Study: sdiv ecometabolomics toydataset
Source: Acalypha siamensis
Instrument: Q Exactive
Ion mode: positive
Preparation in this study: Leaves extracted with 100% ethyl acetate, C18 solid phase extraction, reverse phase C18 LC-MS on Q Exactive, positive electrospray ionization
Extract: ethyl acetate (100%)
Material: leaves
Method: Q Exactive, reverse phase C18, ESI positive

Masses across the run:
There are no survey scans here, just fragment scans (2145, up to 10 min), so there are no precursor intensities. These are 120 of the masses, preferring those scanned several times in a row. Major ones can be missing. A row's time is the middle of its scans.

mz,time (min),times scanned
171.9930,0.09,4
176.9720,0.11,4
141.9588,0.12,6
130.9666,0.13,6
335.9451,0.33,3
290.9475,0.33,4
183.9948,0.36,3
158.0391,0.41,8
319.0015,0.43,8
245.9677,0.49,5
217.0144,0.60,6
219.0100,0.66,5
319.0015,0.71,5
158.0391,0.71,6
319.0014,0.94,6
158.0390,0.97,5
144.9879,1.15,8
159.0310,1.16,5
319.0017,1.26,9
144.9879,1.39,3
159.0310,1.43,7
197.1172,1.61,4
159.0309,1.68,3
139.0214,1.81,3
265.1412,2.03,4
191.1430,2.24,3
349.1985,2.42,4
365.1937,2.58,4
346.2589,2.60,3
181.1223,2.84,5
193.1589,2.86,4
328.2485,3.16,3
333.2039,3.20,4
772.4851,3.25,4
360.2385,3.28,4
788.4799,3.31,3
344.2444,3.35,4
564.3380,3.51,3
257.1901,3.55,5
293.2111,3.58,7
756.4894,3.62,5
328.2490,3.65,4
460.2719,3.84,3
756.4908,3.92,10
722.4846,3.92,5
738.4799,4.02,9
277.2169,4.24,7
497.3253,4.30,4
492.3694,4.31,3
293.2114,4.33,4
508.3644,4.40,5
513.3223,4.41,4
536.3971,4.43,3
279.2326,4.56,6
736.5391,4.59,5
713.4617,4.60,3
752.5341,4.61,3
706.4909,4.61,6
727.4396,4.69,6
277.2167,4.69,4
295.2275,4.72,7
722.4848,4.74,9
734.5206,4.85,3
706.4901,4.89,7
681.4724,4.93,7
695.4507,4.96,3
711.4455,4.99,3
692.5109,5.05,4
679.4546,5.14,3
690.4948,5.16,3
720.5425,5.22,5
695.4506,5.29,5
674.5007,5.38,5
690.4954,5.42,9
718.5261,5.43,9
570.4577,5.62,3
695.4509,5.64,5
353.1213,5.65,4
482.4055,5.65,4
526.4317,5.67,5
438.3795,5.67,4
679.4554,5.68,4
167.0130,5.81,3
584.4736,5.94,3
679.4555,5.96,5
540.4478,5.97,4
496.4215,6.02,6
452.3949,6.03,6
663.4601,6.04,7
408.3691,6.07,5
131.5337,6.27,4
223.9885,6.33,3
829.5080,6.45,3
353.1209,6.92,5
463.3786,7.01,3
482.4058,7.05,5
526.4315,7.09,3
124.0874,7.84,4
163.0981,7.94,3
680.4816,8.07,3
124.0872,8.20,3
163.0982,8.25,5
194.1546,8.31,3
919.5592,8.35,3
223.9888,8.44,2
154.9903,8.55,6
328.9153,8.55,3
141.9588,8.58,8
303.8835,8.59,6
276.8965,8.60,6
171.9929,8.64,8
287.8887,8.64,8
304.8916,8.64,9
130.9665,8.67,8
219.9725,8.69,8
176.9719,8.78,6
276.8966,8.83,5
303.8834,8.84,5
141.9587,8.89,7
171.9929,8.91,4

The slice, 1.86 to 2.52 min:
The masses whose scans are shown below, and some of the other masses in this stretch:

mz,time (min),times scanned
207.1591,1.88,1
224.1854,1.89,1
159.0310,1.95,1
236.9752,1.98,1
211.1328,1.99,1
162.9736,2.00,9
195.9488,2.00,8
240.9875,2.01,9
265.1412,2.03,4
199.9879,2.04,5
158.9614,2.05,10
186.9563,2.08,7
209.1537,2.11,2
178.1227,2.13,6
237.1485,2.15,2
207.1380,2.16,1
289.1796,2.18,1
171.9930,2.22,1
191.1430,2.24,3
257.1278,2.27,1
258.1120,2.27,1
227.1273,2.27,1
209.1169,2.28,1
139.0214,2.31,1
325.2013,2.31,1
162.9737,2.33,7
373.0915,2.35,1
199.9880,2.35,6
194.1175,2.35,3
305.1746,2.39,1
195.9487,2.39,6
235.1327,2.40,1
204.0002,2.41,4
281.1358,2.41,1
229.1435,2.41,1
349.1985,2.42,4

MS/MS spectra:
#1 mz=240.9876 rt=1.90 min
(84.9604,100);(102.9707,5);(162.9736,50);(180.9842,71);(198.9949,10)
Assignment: Likely inorganic or metal-containing ion. (p = 0.80)

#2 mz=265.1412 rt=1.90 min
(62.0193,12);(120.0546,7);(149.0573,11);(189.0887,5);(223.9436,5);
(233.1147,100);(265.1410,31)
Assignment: Best ion formula, uncertain: C13H22NaO4+. A better scan would help confirm this. (p = 0.70).
Assigned peaks:
  149.0573: C7H10NaO2+
  189.0887: C10H14NaO2+ (C3H8O2 lost)
  233.1147: C12H18NaO3+ (CH4O lost)
  265.1410: C13H22NaO4+ (precursor)

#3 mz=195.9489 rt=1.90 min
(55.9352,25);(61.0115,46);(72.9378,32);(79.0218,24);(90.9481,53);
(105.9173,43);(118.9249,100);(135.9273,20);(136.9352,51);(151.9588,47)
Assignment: Likely inorganic or metal-containing ion. (p = 0.80)

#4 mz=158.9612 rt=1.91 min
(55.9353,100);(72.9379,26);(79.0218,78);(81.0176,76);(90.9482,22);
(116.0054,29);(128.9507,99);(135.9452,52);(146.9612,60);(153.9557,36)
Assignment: Likely inorganic or metal-containing ion. A better scan would help confirm this. (p = 0.75)

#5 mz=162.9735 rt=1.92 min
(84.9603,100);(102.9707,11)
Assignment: Likely inorganic or metal-containing ion. (p = 0.80)

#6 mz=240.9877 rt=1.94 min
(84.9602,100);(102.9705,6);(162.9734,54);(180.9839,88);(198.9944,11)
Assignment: Likely inorganic or metal-containing ion. (p = 0.80)

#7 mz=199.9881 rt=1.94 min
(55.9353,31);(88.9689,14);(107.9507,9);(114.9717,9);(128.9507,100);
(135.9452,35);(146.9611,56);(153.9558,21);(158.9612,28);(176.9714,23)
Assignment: Likely inorganic or metal-containing ion. (p = 0.80)

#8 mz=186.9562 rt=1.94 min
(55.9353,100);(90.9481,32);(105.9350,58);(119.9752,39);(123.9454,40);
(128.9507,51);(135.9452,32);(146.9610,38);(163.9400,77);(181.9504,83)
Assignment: Likely inorganic or metal-containing ion. (p = 0.80)

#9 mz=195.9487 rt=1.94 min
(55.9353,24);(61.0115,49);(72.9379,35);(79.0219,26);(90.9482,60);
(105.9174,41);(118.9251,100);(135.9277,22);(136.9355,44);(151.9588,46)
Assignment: Likely inorganic or metal-containing ion. (p = 0.80)

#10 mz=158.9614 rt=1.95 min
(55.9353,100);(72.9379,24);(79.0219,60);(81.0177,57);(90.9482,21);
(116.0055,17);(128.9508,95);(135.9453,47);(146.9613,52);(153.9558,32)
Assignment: Likely salt cluster ion. A better scan would help confirm this. (p = 0.78)

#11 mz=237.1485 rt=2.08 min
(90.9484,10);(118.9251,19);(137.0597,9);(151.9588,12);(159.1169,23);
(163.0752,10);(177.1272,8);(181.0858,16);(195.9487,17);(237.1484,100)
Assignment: Likely formula C14H20O3 ([M+H]+, ion C14H21O3+).

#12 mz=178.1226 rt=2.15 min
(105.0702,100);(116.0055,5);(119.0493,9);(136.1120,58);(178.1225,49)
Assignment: Likely formula C11H15NO ([M+H]+, ion C11H16NO+). (p = 0.94).
Assigned peaks:
  105.0702: C8H9+ (C3H7NO lost)
  119.0493: C8H7O+ (C3H9N lost)
  136.1120: C9H14N+ (C2H2O lost)
  178.1225: C11H16NO+ (precursor)

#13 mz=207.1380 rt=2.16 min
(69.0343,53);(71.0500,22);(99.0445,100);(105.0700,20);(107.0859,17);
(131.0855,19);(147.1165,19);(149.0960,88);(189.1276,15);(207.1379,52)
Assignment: Ion formula C13H19O2+; adduct and structure open. (p = 0.99).
Assigned peaks:
  69.0343: C4H5O+
  71.0500: C4H7O+
  99.0445: C5H7O2+
  105.0700: C8H9+
  107.0859: C8H11+
  131.0855: C10H11+ (C3H8O2 lost)
  147.1165: C11H15+ (C2H4O2 lost)
  149.0960: C10H13O+ (C3H6O lost)
  189.1276: C13H17O+ (H2O lost)
  207.1379: C13H19O2+ (precursor)

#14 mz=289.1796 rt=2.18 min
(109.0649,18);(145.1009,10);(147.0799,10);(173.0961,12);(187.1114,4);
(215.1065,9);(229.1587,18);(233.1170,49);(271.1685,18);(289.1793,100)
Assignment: Ion formula C18H25O3+; adduct and structure open. (p = 0.99).
Assigned peaks:
  109.0649: C7H9O+
  145.1009: C11H13+
  147.0799: C10H11O+
  173.0961: C12H13O+
  187.1114: C13H15O+
  215.1065: C14H15O2+ (C4H10O lost)
  229.1587: C16H21O+ (C2H4O2 lost)
  233.1170: C14H17O3+ (C4H8 lost)
  289.1793: C18H25O3+ (precursor)

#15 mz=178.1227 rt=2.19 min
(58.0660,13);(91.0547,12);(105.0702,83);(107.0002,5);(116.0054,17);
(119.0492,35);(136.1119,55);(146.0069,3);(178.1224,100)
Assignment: Likely formula C11H15NO ([M+H]+, ion C11H16NO+). (p = 0.91).
Assigned peaks:
  58.0660: C3H8N+
  91.0547: C7H7+ (C4H9NO lost)
  105.0702: C8H9+ (C3H7NO lost)
  119.0492: C8H7O+ (C3H9N lost)
  136.1119: C9H14N+ (C2H2O lost)
  178.1224: C11H16NO+ (precursor)

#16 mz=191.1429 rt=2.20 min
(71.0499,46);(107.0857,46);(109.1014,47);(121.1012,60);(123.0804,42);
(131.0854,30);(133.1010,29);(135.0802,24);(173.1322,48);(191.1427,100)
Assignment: Ion formula C13H19O+; adduct and structure open. (p = 1.00).
Assigned peaks:
  71.0499: C4H7O+
  107.0857: C8H11+ (C5H8O lost)
  109.1014: C8H13+ (C5H6O lost)
  121.1012: C9H13+ (C4H6O lost)
  123.0804: C8H11O+ (C5H8 lost)
  131.0854: C10H11+ (C3H8O lost)
  133.1010: C10H13+ (C3H6O lost)
  135.0802: C9H11O+ (C4H8 lost)
  173.1322: C13H17+ (H2O lost)
  191.1427: C13H19O+ (precursor)

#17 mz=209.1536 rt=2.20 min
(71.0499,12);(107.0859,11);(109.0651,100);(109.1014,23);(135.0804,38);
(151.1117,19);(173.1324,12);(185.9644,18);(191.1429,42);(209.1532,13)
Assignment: Ion formula C13H21O2+; adduct and structure open. (p = 1.00).
Assigned peaks:
  71.0499: C4H7O+
  107.0859: C8H11+
  109.0651: C7H9O+
  109.1014: C8H13+
  135.0804: C9H11O+ (C4H10O lost)
  151.1117: C10H15O+ (C3H6O lost)
  173.1324: C13H17+ (2 H2O lost)
  191.1429: C13H19O+ (H2O lost)
  209.1532: C13H21O2+ (precursor)

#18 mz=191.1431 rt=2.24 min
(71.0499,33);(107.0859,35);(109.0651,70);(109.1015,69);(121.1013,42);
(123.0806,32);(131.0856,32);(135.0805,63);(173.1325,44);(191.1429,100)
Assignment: Ion formula C13H19O+; adduct and structure open. (p = 1.00).
Assigned peaks:
  71.0499: C4H7O+
  107.0859: C8H11+ (C5H8O lost)
  109.0651: C7H9O+ (C6H10 lost)
  109.1015: C8H13+ (C5H6O lost)
  121.1013: C9H13+ (C4H6O lost)
  123.0806: C8H11O+ (C5H8 lost)
  131.0856: C10H11+ (C3H8O lost)
  135.0805: C9H11O+ (C4H8 lost)
  173.1325: C13H17+ (H2O lost)
  191.1429: C13H19O+ (precursor)

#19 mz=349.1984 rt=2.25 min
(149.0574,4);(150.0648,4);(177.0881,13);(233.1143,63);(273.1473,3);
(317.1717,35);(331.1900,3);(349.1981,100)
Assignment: Best ion formula, uncertain: C18H30NaO5+. (p = 0.54).
Assigned peaks:
  149.0574: C7H10NaO2+
  177.0881: C9H14NaO2+
  233.1143: C12H18NaO3+
  273.1473: C15H22NaO3+ (C3H8O2 lost)
  317.1717: C17H26NaO4+ (CH4O lost)
  331.1900: C18H28NaO4+ (H2O lost)
  349.1981: C18H30NaO5+ (precursor)
Ranked candidates for C18H30O5 [M+Na]+:
  CCC=C(C)C=CCCCC1(OC)CC(C)C(CC(=O)O)OO1: 6%
  CCC=CC=CCCCC1(OC)CCC(C(C)C(=O)OC)OO1: 4%
  not listed: 90%

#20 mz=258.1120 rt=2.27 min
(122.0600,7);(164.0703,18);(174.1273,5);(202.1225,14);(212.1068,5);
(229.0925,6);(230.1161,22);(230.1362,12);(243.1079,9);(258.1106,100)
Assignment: Neutral losses: CH2O2 to 212.1068.

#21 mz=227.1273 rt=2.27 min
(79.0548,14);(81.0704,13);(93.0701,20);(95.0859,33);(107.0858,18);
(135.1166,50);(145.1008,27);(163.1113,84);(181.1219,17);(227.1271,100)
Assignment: Likely formula C12H18O4 ([M+H]+, ion C12H19O4+). (p = 0.92).
Assigned peaks:
  79.0548: C6H7+
  81.0704: C6H9+
  93.0701: C7H9+
  95.0859: C7H11+
  107.0858: C8H11+
  135.1166: C10H15+ (C2H4O4 lost)
  145.1008: C11H13+
  163.1113: C11H15O+ (CH2O2 + H2O lost)
  181.1219: C11H17O2+ (CH2O2 lost)
  227.1271: C12H19O4+ (precursor)

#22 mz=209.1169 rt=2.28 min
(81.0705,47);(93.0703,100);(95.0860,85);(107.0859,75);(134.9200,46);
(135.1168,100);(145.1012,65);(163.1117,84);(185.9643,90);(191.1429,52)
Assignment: Comes out with scan 21, and the two masses fit one molecule, C12H18O4, as [M+H]+ there and [M+H-H2O]+ here. The ion is then C12H17O3+.
Assigned peaks:
  81.0705: C6H9+
  93.0703: C7H9+
  95.0860: C7H11+
  107.0859: C8H11+
  135.1168: C10H15+ (C2H2O3 lost)
  145.1012: C11H13+ (CH2O2 + H2O lost)
  163.1117: C11H15O+ (CH2O2 lost)

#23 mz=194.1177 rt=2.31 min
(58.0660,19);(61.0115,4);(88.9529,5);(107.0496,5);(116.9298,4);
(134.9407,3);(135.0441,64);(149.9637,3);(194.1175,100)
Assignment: Best ion formula, uncertain: C11H16NO2+. The call may need more than this one scan. (p = 0.67).
Assigned peaks:
  58.0660: C3H8N+
  107.0496: C7H7O+ (C4H9NO lost)
  135.0441: C8H7O2+ (C3H9N lost)
  194.1175: C11H16NO2+ (precursor)

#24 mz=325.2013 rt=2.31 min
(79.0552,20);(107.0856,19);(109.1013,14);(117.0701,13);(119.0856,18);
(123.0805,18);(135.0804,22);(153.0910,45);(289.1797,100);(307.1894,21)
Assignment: Ion formula C18H29O5+; adduct and structure open. (p = 1.00).
Assigned peaks:
  79.0552: C6H7+
  107.0856: C8H11+
  109.1013: C8H13+
  117.0701: C9H9+
  119.0856: C9H11+
  123.0805: C8H11O+
  135.0804: C9H11O+
  153.0910: C9H13O2+
  289.1797: C18H25O3+ (2 H2O lost)

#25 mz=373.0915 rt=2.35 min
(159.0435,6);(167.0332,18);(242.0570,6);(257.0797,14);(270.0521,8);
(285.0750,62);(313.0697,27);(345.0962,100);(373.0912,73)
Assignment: Neutral losses: CO to 345.0962, C2H4O2 to 313.0697. Candidate ion formulas, none certain: C13H18N4O7P+ 0.14.

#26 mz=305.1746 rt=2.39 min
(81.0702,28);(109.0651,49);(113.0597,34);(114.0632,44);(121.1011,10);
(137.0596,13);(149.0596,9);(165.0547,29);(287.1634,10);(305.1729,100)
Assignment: Neutral losses: H2O to 287.1634. Fragments with one fitting formula: 121.1011 C9H13+, 81.0702 C6H9+.

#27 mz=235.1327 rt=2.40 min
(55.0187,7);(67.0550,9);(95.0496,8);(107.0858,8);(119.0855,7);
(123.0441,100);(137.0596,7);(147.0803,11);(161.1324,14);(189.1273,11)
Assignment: Ion formula C14H19O3+; adduct and structure open. (p = 1.00).
Assigned peaks:
  55.0187: C3H3O+
  67.0550: C5H7+
  95.0496: C6H7O+
  107.0858: C8H11+
  119.0855: C9H11+
  123.0441: C7H7O2+
  137.0596: C8H9O2+ (C6H10O lost)
  147.0803: C10H11O+ (C4H8O2 lost)
  161.1324: C12H17+ (C2H2O3 lost)
  189.1273: C13H17O+ (CH2O2 lost)

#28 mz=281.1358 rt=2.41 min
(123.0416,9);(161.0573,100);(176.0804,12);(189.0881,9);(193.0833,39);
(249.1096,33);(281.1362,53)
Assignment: Neutral losses: CH4O to 249.1096.

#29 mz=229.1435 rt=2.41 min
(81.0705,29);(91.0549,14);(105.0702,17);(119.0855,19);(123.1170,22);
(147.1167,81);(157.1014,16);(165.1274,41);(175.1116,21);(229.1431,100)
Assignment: C12H20O4, seen as [M+H]+: FA 12:2;O2. Only the carbons, unsaturation and extra oxygens of the chain are known.
Assigned peaks:
  81.0705: C6H9+
  91.0549: C7H7+
  105.0702: C8H9+
  119.0855: C9H11+
  123.1170: C9H15+
  147.1167: C11H15+
  157.1014: C12H13+
  165.1274: C11H17O+ (CH2O2 + H2O lost)
  175.1116: C12H15O+ (3 H2O lost)
  229.1431: C12H21O4+ (precursor)

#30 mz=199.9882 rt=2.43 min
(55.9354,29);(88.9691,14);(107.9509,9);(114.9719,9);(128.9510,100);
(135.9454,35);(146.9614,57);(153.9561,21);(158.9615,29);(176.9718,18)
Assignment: Likely inorganic or metal-containing ion. (p = 0.80)

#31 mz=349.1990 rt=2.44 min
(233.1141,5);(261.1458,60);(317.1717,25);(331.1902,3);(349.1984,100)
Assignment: Likely formula C18H30O5 ([M+Na]+, ion C18H30NaO5+). (p = 0.97).
Assigned peaks:
  261.1458: C14H22NaO3+ (C4H8O2 lost)
  317.1717: C17H26NaO4+ (CH4O lost)
  331.1902: C18H28NaO4+ (H2O lost)
  349.1984: C18H30NaO5+ (precursor)
Ranked candidates for C18H30O5 [M+Na]+:
  CCC=CC=CCCCC1(OC)CCC(C(C)C(=O)OC)OO1: 14%
  not listed: 86%

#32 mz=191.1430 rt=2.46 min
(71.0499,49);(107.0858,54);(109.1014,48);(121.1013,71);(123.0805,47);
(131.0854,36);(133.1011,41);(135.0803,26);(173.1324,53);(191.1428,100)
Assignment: Ion formula C13H19O+; adduct and structure open. (p = 1.00).
Assigned peaks:
  71.0499: C4H7O+
  107.0858: C8H11+ (C5H8O lost)
  109.1014: C8H13+ (C5H6O lost)
  121.1013: C9H13+ (C4H6O lost)
  123.0805: C8H11O+ (C5H8 lost)
  131.0854: C10H11+ (C3H8O lost)
  133.1011: C10H13+ (C3H6O lost)
  135.0803: C9H11O+ (C4H8 lost)
  173.1324: C13H17+ (H2O lost)
  191.1428: C13H19O+ (precursor)
Ranked candidates for C13H18O [M+H]+:
  4-(2,6,6-trimethylcyclohex-2-en-1-ylidene)but-3-en-2-one, CC(=O)C=C=C1C(C)=CCCC1(C)C: 25%
  4-(6,6-dimethyl-2-bicyclo[3.1.1]hept-2-enyl)but-3-en-2-one, CC(=O)C=CC1=CCC2CC1C2(C)C: 7%
  6,10-dimethylundeca-3,5,7,9-tetraen-2-one, CC(=O)C=CC=C(C)C=CC=C(C)C: 4%
  CC(=O)C=CC1=C(C)CC2C1C2(C)C: 4%
  not listed: 60%

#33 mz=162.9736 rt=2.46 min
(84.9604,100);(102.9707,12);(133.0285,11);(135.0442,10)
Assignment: Probably not a sample metabolite as such: calcium adduct ion, CaC3H7O3S+. (p = 0.60)

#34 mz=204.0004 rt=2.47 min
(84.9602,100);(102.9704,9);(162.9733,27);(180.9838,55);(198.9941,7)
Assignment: Likely inorganic or metal-containing ion. (p = 0.80)

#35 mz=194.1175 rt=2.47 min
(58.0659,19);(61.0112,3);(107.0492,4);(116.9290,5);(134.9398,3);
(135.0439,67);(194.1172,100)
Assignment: Best ion formula, uncertain: C11H16NO2+. The call may need more than this one scan. (p = 0.67).
Assigned peaks:
  58.0659: C3H8N+
  107.0492: C7H7O+ (C4H9NO lost)
  135.0439: C8H7O2+ (C3H9N lost)
  194.1172: C11H16NO2+ (precursor)

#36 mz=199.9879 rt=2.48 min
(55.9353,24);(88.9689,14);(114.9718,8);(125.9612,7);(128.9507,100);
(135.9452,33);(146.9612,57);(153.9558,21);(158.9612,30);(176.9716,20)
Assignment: Likely inorganic or metal-containing ion. (p = 0.80)

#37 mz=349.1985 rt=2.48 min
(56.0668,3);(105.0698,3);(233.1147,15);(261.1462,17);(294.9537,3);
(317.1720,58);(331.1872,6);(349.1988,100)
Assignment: Likely formula C18H30O5 ([M+Na]+, ion C18H30NaO5+). (p = 0.95).
Assigned peaks:
  105.0698: C8H9+
  233.1147: C12H18NaO3+
  261.1462: C14H22NaO3+ (C4H8O2 lost)
  317.1720: C17H26NaO4+ (CH4O lost)
  331.1872: C18H28NaO4+ (H2O lost)
  349.1988: C18H30NaO5+ (precursor)

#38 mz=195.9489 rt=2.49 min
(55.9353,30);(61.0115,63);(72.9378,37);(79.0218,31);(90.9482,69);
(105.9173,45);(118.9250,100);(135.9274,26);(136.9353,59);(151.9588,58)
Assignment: Likely inorganic or metal-containing ion. (p = 0.80)

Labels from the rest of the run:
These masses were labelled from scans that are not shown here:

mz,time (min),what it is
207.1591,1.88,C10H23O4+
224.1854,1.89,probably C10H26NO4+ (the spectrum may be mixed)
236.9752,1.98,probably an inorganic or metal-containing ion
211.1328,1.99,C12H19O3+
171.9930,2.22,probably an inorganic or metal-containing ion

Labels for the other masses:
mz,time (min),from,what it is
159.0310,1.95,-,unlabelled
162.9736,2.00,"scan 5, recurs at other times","probably an inorganic or metal-containing ion (perhaps background, or a peak's tail)"
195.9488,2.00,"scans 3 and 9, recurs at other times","probably an inorganic or metal-containing ion (perhaps background, or a peak's tail)"
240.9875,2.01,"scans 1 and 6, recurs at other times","probably an inorganic or metal-containing ion (perhaps background, or a peak's tail)"
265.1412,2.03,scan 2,tentatively C13H22NaO4+
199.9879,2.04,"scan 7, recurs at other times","probably an inorganic or metal-containing ion (perhaps background, or a peak's tail)"
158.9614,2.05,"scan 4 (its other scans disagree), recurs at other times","probably an inorganic or metal-containing ion (perhaps background, or a peak's tail)"
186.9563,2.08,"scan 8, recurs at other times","probably an inorganic or metal-containing ion (perhaps background, or a peak's tail)"
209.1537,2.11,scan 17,C13H21O2+
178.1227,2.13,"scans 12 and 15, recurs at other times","probably C11H15NO [M+H]+ (perhaps background, or a peak's tail)"
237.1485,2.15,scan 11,probably C14H20O3 [M+H]+
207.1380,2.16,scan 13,C13H19O2+
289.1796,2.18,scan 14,C18H25O3+
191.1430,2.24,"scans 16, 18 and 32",C13H19O+
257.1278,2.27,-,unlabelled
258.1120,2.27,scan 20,unlabelled
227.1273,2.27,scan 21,probably C12H18O4 [M+H]+
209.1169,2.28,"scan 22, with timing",probably [M+H-H2O]+ of the molecule that gives 227.1273 (C12H18O4)
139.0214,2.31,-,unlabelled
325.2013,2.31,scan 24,C18H29O5+
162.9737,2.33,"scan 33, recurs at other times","probably a calcium adduct ion (perhaps background, or a peak's tail)"
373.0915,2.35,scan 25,unlabelled
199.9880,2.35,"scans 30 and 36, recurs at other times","probably an inorganic or metal-containing ion (perhaps background, or a peak's tail)"
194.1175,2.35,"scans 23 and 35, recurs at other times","tentatively C11H16NO2+ (perhaps background, or a peak's tail)"
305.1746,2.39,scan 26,unlabelled
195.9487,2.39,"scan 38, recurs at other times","probably an inorganic or metal-containing ion (perhaps background, or a peak's tail)"
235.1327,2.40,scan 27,C14H19O3+
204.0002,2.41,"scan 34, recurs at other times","probably an inorganic or metal-containing ion (perhaps background, or a peak's tail)"
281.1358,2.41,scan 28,unlabelled
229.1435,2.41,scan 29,"putatively FA 12:2;O2, C12H20O4 [M+H]+"
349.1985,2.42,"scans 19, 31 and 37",probably C18H30O5 [M+Na]+

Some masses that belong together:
- At 2.27 min, 2 masses probably come from one molecule, C12H18O4: 227.1273 [M+H]+ and 209.1169 [M+H-H2O]+.